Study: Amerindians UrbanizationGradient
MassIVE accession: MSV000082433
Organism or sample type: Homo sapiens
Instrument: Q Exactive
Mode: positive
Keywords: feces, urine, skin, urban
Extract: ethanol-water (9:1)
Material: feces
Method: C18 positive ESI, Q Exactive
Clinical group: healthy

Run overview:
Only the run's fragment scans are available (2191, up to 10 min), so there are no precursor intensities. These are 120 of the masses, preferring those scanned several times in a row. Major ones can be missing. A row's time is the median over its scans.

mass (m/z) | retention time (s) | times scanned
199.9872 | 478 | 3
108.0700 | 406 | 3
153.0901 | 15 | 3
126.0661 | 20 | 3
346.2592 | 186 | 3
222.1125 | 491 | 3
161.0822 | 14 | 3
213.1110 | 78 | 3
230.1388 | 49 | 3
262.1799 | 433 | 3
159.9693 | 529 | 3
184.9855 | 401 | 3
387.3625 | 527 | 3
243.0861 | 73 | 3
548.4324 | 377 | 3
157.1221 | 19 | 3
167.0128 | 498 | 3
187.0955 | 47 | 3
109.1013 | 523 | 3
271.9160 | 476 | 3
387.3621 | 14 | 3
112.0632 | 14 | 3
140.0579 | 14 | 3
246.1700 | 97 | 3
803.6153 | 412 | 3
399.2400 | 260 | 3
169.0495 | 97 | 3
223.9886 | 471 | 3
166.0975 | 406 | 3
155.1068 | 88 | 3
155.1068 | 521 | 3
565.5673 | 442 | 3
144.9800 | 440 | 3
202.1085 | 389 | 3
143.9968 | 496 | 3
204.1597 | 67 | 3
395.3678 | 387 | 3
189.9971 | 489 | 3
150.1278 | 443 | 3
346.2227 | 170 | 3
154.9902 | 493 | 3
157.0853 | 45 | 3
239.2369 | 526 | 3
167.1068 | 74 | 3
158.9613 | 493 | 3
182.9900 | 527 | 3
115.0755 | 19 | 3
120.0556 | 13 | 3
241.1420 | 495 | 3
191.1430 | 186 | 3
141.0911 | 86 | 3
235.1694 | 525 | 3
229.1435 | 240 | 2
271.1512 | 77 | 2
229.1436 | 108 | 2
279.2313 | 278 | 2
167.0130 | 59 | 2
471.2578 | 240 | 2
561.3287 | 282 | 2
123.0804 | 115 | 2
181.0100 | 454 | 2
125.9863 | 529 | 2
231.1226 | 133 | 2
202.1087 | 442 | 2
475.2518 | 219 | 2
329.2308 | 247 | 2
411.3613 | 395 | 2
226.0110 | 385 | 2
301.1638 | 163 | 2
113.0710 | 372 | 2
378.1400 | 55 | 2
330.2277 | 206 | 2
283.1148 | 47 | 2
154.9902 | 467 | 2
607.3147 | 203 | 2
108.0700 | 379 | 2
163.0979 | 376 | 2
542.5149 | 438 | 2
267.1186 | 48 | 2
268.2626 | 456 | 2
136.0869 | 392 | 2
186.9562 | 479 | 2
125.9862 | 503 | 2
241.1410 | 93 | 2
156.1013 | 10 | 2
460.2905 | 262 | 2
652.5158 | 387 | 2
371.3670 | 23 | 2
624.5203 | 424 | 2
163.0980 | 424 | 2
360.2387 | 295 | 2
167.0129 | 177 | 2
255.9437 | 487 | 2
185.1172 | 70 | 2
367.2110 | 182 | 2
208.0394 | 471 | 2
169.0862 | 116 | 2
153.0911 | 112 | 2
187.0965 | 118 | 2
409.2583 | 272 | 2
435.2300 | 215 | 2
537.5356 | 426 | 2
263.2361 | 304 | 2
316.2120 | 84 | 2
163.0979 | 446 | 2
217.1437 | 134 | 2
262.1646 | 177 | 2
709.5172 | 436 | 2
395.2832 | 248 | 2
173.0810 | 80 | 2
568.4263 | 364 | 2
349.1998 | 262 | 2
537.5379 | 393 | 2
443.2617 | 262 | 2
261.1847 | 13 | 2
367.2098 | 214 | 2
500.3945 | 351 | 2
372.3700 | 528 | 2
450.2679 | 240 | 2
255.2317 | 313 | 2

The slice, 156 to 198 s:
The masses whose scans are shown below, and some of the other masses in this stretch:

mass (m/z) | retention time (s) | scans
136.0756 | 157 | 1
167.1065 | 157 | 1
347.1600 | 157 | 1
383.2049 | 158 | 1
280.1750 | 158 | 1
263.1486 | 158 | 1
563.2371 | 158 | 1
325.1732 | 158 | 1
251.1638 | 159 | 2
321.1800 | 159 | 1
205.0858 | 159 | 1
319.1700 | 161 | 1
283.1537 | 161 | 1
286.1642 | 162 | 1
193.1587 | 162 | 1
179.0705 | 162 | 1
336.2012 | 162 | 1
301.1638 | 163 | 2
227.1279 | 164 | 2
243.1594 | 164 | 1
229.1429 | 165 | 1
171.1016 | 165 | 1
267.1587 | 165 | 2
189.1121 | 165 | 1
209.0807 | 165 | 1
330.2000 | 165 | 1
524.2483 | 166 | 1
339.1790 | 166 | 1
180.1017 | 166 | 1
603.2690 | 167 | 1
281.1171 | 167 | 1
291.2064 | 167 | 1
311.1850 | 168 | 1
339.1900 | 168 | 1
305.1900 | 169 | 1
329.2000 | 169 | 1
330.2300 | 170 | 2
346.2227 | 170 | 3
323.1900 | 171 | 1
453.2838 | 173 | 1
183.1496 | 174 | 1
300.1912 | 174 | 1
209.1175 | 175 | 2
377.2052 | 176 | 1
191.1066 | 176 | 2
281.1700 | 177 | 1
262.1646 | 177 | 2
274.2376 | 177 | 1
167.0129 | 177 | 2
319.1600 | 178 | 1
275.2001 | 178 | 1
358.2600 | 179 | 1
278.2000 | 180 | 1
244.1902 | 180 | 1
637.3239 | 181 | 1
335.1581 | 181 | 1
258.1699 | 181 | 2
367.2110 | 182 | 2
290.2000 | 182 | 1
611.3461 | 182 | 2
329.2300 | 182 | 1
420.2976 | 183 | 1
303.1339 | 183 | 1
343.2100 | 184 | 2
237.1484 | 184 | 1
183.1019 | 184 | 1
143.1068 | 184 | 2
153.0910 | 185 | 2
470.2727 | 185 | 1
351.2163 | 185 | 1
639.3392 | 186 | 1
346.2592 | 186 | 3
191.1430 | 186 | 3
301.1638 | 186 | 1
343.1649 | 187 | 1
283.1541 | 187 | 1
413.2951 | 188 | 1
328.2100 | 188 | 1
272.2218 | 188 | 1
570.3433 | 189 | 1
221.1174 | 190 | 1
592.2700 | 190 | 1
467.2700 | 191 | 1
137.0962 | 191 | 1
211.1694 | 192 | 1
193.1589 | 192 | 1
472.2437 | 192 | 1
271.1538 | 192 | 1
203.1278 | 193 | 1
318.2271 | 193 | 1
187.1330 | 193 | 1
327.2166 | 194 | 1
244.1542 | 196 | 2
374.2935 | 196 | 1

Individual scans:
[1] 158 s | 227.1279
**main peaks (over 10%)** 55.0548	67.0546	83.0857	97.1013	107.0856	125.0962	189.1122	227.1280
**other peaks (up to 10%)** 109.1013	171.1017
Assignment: Composition C12H19O4+; not identified further. Estimated probability 1.00.

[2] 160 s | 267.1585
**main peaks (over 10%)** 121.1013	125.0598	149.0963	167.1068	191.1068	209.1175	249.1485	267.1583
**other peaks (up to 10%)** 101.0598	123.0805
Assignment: Composition C15H23O4+; not identified further. Estimated probability 1.00.

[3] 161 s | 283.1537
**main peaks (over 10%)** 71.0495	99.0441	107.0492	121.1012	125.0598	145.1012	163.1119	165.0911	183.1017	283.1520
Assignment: Composition C15H23O5+; not identified further. Estimated probability 0.99.

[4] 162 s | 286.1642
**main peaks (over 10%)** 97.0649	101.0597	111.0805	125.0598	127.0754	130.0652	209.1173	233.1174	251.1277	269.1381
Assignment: Composition C14H24NO5+; not identified further. Estimated probability 1.00.

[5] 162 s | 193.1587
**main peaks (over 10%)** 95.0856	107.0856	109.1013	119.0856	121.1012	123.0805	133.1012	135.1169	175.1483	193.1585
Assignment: Assigned product ions: 175.1483 C13H19+, 135.1169 C10H15+, 119.0856 C9H11+. Likely formula C13H20O ([M+H]+, ion C13H21O+). Estimated probability 0.78.
Candidates for C13H20O [M+H]+, with the chance of each: 0.09 Ionone, CC(=O)C=CC1C(C)=CCCC1(C)C; 0.05 1-(3-methyl-6-prop-1-en-2-ylcyclohex-2-en-1-yl)propan-2-one, C=C(C)C1CCC(C)=CC1CC(C)=O; 0.04 pseudoionone, CC(=O)C=CC=C(C)CCC=C(C)C; 0.82 something else

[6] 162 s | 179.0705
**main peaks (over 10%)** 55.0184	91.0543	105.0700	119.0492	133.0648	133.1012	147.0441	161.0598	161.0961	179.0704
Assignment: C10H10O3, seen as [M+H]+. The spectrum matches Coniferyl aldehyde, COc1cc(C=CC=O)ccc1O (MSI level 2).

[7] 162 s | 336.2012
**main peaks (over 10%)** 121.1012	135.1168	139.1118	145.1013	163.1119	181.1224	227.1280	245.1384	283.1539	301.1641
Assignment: Likely formula C15H26O7 ([M+NH4]+, ion C15H30NO7+). Estimated probability 0.99.

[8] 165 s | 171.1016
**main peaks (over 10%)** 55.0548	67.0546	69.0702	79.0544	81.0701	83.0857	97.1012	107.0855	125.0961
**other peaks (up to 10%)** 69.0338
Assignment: Composition C9H15O3+; not identified further. Estimated probability 1.00.

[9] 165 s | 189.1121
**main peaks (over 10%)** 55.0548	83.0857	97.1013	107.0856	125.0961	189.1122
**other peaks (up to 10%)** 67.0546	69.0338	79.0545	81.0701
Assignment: Composition C9H17O4+; not identified further. Estimated probability 1.00. Class: Fatty Acyls.

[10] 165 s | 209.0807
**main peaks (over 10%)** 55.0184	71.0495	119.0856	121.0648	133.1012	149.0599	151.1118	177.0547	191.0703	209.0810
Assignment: Composition C11H13O4+; not identified further. Estimated probability 1.00.

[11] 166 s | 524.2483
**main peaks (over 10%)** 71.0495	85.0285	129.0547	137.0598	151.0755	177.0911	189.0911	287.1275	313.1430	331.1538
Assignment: [M+NH4]+ of C26H34O10. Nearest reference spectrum Icariside E4, COc1cc(C2Oc3c(OC)cc(CCCO)cc3C2CO)ccc1OC1OC(C)C(O)C(O)C1O; the fit is partial, so an isomer is as likely. Class: Phenylpropanoids and polyketides / 2-arylbenzofuran flavonoids.

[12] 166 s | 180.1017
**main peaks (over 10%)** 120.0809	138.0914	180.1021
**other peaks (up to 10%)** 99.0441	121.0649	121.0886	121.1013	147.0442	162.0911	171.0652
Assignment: Assigned product ions: 138.0914 C8H12NO+, 120.0809 C8H10N+. Composition C10H14NO2+; not identified further. Estimated probability 0.98.

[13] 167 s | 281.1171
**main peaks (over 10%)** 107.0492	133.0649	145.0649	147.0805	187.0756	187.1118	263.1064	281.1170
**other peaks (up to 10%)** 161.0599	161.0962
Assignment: Fragment formulas: 263.1064 C18H15O2+, 187.0756 C12H11O2+, 147.0805 C10H11O+, 145.0649 C10H9O+, 133.0649 C9H9O+, 107.0492 C7H7O+. Composition C18H17O3+; not identified further. Estimated probability 1.00.

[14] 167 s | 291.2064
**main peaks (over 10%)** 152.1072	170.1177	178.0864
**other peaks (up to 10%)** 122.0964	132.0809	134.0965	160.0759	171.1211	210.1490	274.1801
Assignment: Fragment formulas: 178.0864 C10H12NO2+, 170.1177 C9H16NO2+. Ion formula probably C17H27N2O2+. Estimated probability 0.81.

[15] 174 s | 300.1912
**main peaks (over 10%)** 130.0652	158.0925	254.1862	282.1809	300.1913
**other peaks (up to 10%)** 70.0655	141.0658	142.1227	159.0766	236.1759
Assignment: Likely formula C14H25N3O4 ([M+H]+, ion C14H26N3O4+). Estimated probability 0.75.

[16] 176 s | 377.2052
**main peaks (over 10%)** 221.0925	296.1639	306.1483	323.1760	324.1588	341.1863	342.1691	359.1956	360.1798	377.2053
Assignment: Neutral losses: NH3 to 360.1798, H2O to 359.1956, H2O + NH3 to 342.1691. Assigned product ions: 342.1691 C20H24NO4+, 341.1863 C20H25N2O3+, 324.1588 C20H22NO3+, 221.0925 C11H13N2O3+. Ion formula probably C20H29N2O5+. Estimated probability 0.80.

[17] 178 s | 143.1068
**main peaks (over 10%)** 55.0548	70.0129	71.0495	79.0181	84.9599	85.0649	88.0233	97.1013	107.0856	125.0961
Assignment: Neutral losses: 2 H2O to 107.0856, CH2O2 to 97.1013. Peaks explained: 107.0856 C8H11+, 97.1013 C7H13+, 85.0649 C5H9O+, 71.0495 C4H7O+, 55.0548 C4H7+. Likely formula C8H14O2 ([M+H]+, ion C8H15O2+). Some main peaks are unassigned, so the spectrum may be mixed.

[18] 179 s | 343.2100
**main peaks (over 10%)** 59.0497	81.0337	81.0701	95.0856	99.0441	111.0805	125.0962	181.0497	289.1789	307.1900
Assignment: Neutral losses: 2 H2O to 307.1900, 3 H2O to 289.1789. Likely formula C18H30O6 ([M+H]+, ion C18H31O6+). Estimated probability 0.80.

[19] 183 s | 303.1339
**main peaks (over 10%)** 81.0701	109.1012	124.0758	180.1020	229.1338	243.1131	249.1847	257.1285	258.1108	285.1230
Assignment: Composition C16H19N2O4+; not identified further. Estimated probability 0.99.

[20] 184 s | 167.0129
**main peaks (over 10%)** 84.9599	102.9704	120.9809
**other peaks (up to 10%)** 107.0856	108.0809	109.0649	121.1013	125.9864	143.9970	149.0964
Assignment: Likely inorganic or metal-containing ion. Estimated probability 0.80.

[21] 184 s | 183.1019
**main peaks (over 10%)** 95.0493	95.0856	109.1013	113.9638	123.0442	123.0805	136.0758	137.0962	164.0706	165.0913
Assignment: Neutral losses: H2O to 165.0913, CH2O2 to 137.0962, C2H2O3 to 109.1013. Likely formula C10H14O3 ([M+H]+, ion C10H15O3+). Estimated probability 0.84.

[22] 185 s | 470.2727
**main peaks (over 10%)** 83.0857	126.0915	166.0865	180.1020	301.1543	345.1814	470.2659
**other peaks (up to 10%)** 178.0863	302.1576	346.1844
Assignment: By mass alone: 83.0857 C6H11+.

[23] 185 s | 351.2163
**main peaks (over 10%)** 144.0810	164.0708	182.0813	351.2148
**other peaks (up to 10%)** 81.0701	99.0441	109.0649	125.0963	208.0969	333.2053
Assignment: Neutral losses: H2O to 333.2053. Composition C20H31O5+; not identified further. This scan alone may not settle the call. Estimated probability 0.98.

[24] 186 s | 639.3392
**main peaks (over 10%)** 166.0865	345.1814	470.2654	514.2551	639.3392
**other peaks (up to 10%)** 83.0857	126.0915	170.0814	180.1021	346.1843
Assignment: Fragment formulas: 470.2654 C26H36N3O5+, 345.1814 C19H25N2O4+. Likely formula C34H46N4O8 ([M+H]+, ion C34H47N4O8+). Estimated probability 0.89.

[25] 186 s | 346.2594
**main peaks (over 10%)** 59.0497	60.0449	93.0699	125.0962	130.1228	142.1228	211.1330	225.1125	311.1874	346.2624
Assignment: Ion formula probably C18H36NO5+. This scan alone may not settle the call. Estimated probability 0.79.

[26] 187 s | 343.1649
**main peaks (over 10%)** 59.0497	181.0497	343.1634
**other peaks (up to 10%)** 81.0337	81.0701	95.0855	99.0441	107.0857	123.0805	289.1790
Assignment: Candidate ion formulas, none certain: C19H23N2O4+ 0.55. The first would be C19H22N2O4 as [M+H]+. Under C19H23N2O4+: fragments: 181.0497 C9H9O4+, 99.0441 C5H7O2+, 59.0497 C3H7O+.

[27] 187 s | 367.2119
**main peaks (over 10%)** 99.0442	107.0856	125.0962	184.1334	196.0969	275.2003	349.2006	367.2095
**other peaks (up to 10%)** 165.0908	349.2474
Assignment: Neutral losses: H2O to 349.2006. Ion formula probably C20H31O6+. This scan alone may not settle the call. Estimated probability 0.88.

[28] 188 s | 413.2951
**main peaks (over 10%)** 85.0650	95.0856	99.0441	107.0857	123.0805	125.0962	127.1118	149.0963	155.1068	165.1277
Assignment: By mass alone: 107.0857 C8H11+, 95.0856 C7H11+.

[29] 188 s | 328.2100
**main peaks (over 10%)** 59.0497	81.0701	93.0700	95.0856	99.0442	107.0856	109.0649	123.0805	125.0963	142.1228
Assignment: Ion formula probably C17H30NO5+. This scan alone may not settle the call. Estimated probability 0.80.

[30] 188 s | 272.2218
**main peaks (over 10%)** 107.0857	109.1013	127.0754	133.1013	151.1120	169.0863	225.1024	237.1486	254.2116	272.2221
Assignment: Neutral losses: H2O to 254.2116. Peaks explained: 254.2116 C15H28NO2+, 127.0754 C7H11O2+, 109.1013 C8H13+, 107.0857 C8H11+. Ion formula probably C15H30NO3+. Estimated probability 0.81.

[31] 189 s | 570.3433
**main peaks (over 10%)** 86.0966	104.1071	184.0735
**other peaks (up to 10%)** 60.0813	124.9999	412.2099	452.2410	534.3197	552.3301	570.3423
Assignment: Assigned product ions: 184.0735 C5H15NO4P+, 104.1071 C5H14NO+, 86.0966 C5H12N+. Tentatively the lipid LPC 18:1;O3 (C26H52NO10P, [M+H]+). Estimated probability 0.95.

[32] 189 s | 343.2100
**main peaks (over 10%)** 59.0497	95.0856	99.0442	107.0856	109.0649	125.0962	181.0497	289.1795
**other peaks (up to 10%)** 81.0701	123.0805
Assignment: Neutral losses: 3 H2O to 289.1795. Likely formula C18H30O6 ([M+H]+, ion C18H31O6+). Estimated probability 0.81.

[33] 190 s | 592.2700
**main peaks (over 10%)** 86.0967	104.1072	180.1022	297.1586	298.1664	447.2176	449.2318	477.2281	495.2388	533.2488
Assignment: By mass alone: 104.1072 C5H14NO+, 86.0967 C5H12N+. Commonly read as 104.1072 (choline), 86.0967 (leucine or isoleucine immonium), though other structures fit.

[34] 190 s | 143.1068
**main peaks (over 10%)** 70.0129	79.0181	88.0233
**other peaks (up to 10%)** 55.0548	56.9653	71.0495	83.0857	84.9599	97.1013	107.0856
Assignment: Likely formula C8H14O2 ([M+H]+, ion C8H15O2+). Some main peaks are unassigned, so the spectrum may be mixed.

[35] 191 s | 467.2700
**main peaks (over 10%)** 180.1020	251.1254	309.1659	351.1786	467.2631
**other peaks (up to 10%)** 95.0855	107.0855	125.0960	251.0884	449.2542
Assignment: By mass alone: 107.0855 C8H11+, 95.0855 C7H11+.

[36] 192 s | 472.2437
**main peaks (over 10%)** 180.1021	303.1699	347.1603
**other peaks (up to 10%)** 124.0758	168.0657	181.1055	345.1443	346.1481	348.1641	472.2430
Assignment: Likely formula C25H33N3O6 ([M+H]+, ion C25H34N3O6+). This scan alone may not settle the call. Estimated probability 0.78.

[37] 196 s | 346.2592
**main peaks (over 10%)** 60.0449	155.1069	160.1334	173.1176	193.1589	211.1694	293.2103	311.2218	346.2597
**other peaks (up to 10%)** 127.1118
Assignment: Neutral losses: H2O + NH3 to 311.2218. Ion formula probably C18H36NO5+. This scan alone may not settle the call. Estimated probability 0.80.

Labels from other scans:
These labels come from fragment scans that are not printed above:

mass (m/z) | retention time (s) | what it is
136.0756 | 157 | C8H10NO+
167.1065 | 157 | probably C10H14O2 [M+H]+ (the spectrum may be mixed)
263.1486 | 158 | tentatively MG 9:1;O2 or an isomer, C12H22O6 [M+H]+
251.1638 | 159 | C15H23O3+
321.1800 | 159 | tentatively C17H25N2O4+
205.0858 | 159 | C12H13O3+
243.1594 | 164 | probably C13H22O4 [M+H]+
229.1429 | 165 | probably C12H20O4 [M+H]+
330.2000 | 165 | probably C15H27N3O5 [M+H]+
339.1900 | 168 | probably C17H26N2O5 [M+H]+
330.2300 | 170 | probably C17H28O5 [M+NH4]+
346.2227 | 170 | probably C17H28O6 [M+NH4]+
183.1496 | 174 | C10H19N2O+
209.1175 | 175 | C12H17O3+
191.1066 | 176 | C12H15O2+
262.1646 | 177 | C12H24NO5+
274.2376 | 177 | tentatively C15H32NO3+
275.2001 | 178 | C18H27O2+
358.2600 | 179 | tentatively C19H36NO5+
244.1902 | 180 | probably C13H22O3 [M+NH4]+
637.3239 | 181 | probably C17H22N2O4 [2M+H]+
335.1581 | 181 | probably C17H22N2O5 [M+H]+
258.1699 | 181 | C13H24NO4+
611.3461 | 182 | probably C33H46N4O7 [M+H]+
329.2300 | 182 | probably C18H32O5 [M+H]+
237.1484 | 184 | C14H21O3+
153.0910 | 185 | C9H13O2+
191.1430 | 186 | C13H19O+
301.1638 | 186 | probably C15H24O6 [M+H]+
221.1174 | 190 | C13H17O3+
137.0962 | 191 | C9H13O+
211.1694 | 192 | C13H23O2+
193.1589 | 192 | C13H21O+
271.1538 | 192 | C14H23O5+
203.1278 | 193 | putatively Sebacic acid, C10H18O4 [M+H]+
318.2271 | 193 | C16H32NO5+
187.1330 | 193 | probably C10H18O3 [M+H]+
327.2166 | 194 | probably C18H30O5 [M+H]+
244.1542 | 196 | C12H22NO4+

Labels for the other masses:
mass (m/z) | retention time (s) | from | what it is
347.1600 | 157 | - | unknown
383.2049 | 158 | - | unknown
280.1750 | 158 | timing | probably [M+NH4]+ of the molecule that gives 263.1486 (tentatively MG 9:1;O2 or an isomer)
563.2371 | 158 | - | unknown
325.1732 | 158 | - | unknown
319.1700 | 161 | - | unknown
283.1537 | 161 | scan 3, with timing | probably [M+H-2H2O]+ of the molecule that gives 336.2012 (C15H26O7)
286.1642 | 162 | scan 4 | C14H24NO5+
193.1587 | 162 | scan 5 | probably C13H20O [M+H]+
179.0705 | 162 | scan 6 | putatively Coniferyl aldehyde, C10H10O3 [M+H]+
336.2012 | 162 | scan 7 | probably C15H26O7 [M+NH4]+
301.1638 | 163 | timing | probably [M+H-H2O]+ of the molecule that gives 336.2012 (C15H26O7)
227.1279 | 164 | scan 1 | C12H19O4+
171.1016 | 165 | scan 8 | C9H15O3+
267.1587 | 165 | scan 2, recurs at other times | C15H23O4+ (perhaps background, or a peak's tail)
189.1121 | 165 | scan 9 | C9H17O4+
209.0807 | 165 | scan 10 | C11H13O4+
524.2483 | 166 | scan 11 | tentatively Icariside E4 or an isomer, C26H34O10 [M+NH4]+
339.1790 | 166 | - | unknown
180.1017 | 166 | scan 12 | C10H14NO2+
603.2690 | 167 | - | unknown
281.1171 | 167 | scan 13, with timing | C18H17O3+, though it may just be [M+K]+ of the molecule that gives 243.1594 (C13H22O4)
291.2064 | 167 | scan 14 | tentatively C17H27N2O2+
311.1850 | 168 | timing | probably [M+H-H2O]+ of the molecule that gives 346.2227 (C17H28O6)
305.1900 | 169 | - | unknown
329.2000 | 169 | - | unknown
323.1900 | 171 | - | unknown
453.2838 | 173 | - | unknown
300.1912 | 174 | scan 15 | probably C14H25N3O4 [M+H]+
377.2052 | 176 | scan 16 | tentatively C20H29N2O5+
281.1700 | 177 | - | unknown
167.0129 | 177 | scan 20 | probably an inorganic or metal-containing ion
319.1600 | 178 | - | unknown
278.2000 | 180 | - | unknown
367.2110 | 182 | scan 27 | tentatively C20H31O6+
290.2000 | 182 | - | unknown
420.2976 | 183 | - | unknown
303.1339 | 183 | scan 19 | C16H19N2O4+
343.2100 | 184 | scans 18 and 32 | probably C18H30O6 [M+H]+
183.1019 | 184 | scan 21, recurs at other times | probably C10H14O3 [M+H]+ (perhaps background, or a peak's tail)
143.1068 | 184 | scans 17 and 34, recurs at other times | probably C8H14O2 [M+H]+ (the spectrum may be mixed) (perhaps background, or a peak's tail)
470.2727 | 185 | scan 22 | unknown
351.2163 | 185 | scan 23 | probably C20H31O5+
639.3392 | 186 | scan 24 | probably C34H46N4O8 [M+H]+
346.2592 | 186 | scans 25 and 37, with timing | probably [M+NH4]+ of the molecule that gives 329.2300 (C18H32O5)
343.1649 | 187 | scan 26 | unknown
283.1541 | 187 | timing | probably [M+H-H2O]+ of the molecule that gives 301.1638 (C15H24O6)
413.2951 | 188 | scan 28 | unknown
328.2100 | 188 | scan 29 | tentatively C17H30NO5+
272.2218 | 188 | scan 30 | tentatively C15H30NO3+
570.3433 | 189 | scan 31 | tentatively LPC 18:1;O3, C26H52NO10P [M+H]+
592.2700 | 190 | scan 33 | unknown
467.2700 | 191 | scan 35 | unknown
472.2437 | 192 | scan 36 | probably C25H33N3O6 [M+H]+
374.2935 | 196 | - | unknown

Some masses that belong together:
- At 158 s, 2 masses probably come from one molecule, tentatively MG 9:1;O2 or an isomer (C12H22O6): 263.1486 [M+H]+ and 280.1750 [M+NH4]+.
- At 162 s, 3 masses probably come from one molecule, C15H26O7: 336.2012 [M+NH4]+, 301.1638 [M+H-H2O]+ and 283.1537 [M+H-2H2O]+.
- At 170 s, 2 masses probably come from one molecule, C17H28O6: 346.2227 [M+NH4]+ and 311.1850 [M+H-H2O]+.
- At 182 s, 2 masses probably come from one molecule, C18H32O5: 329.2300 [M+H]+ and 346.2592 [M+NH4]+.
- At 186 s, 2 masses probably come from one molecule, C15H24O6: 301.1638 [M+H]+ and 283.1541 [M+H-H2O]+.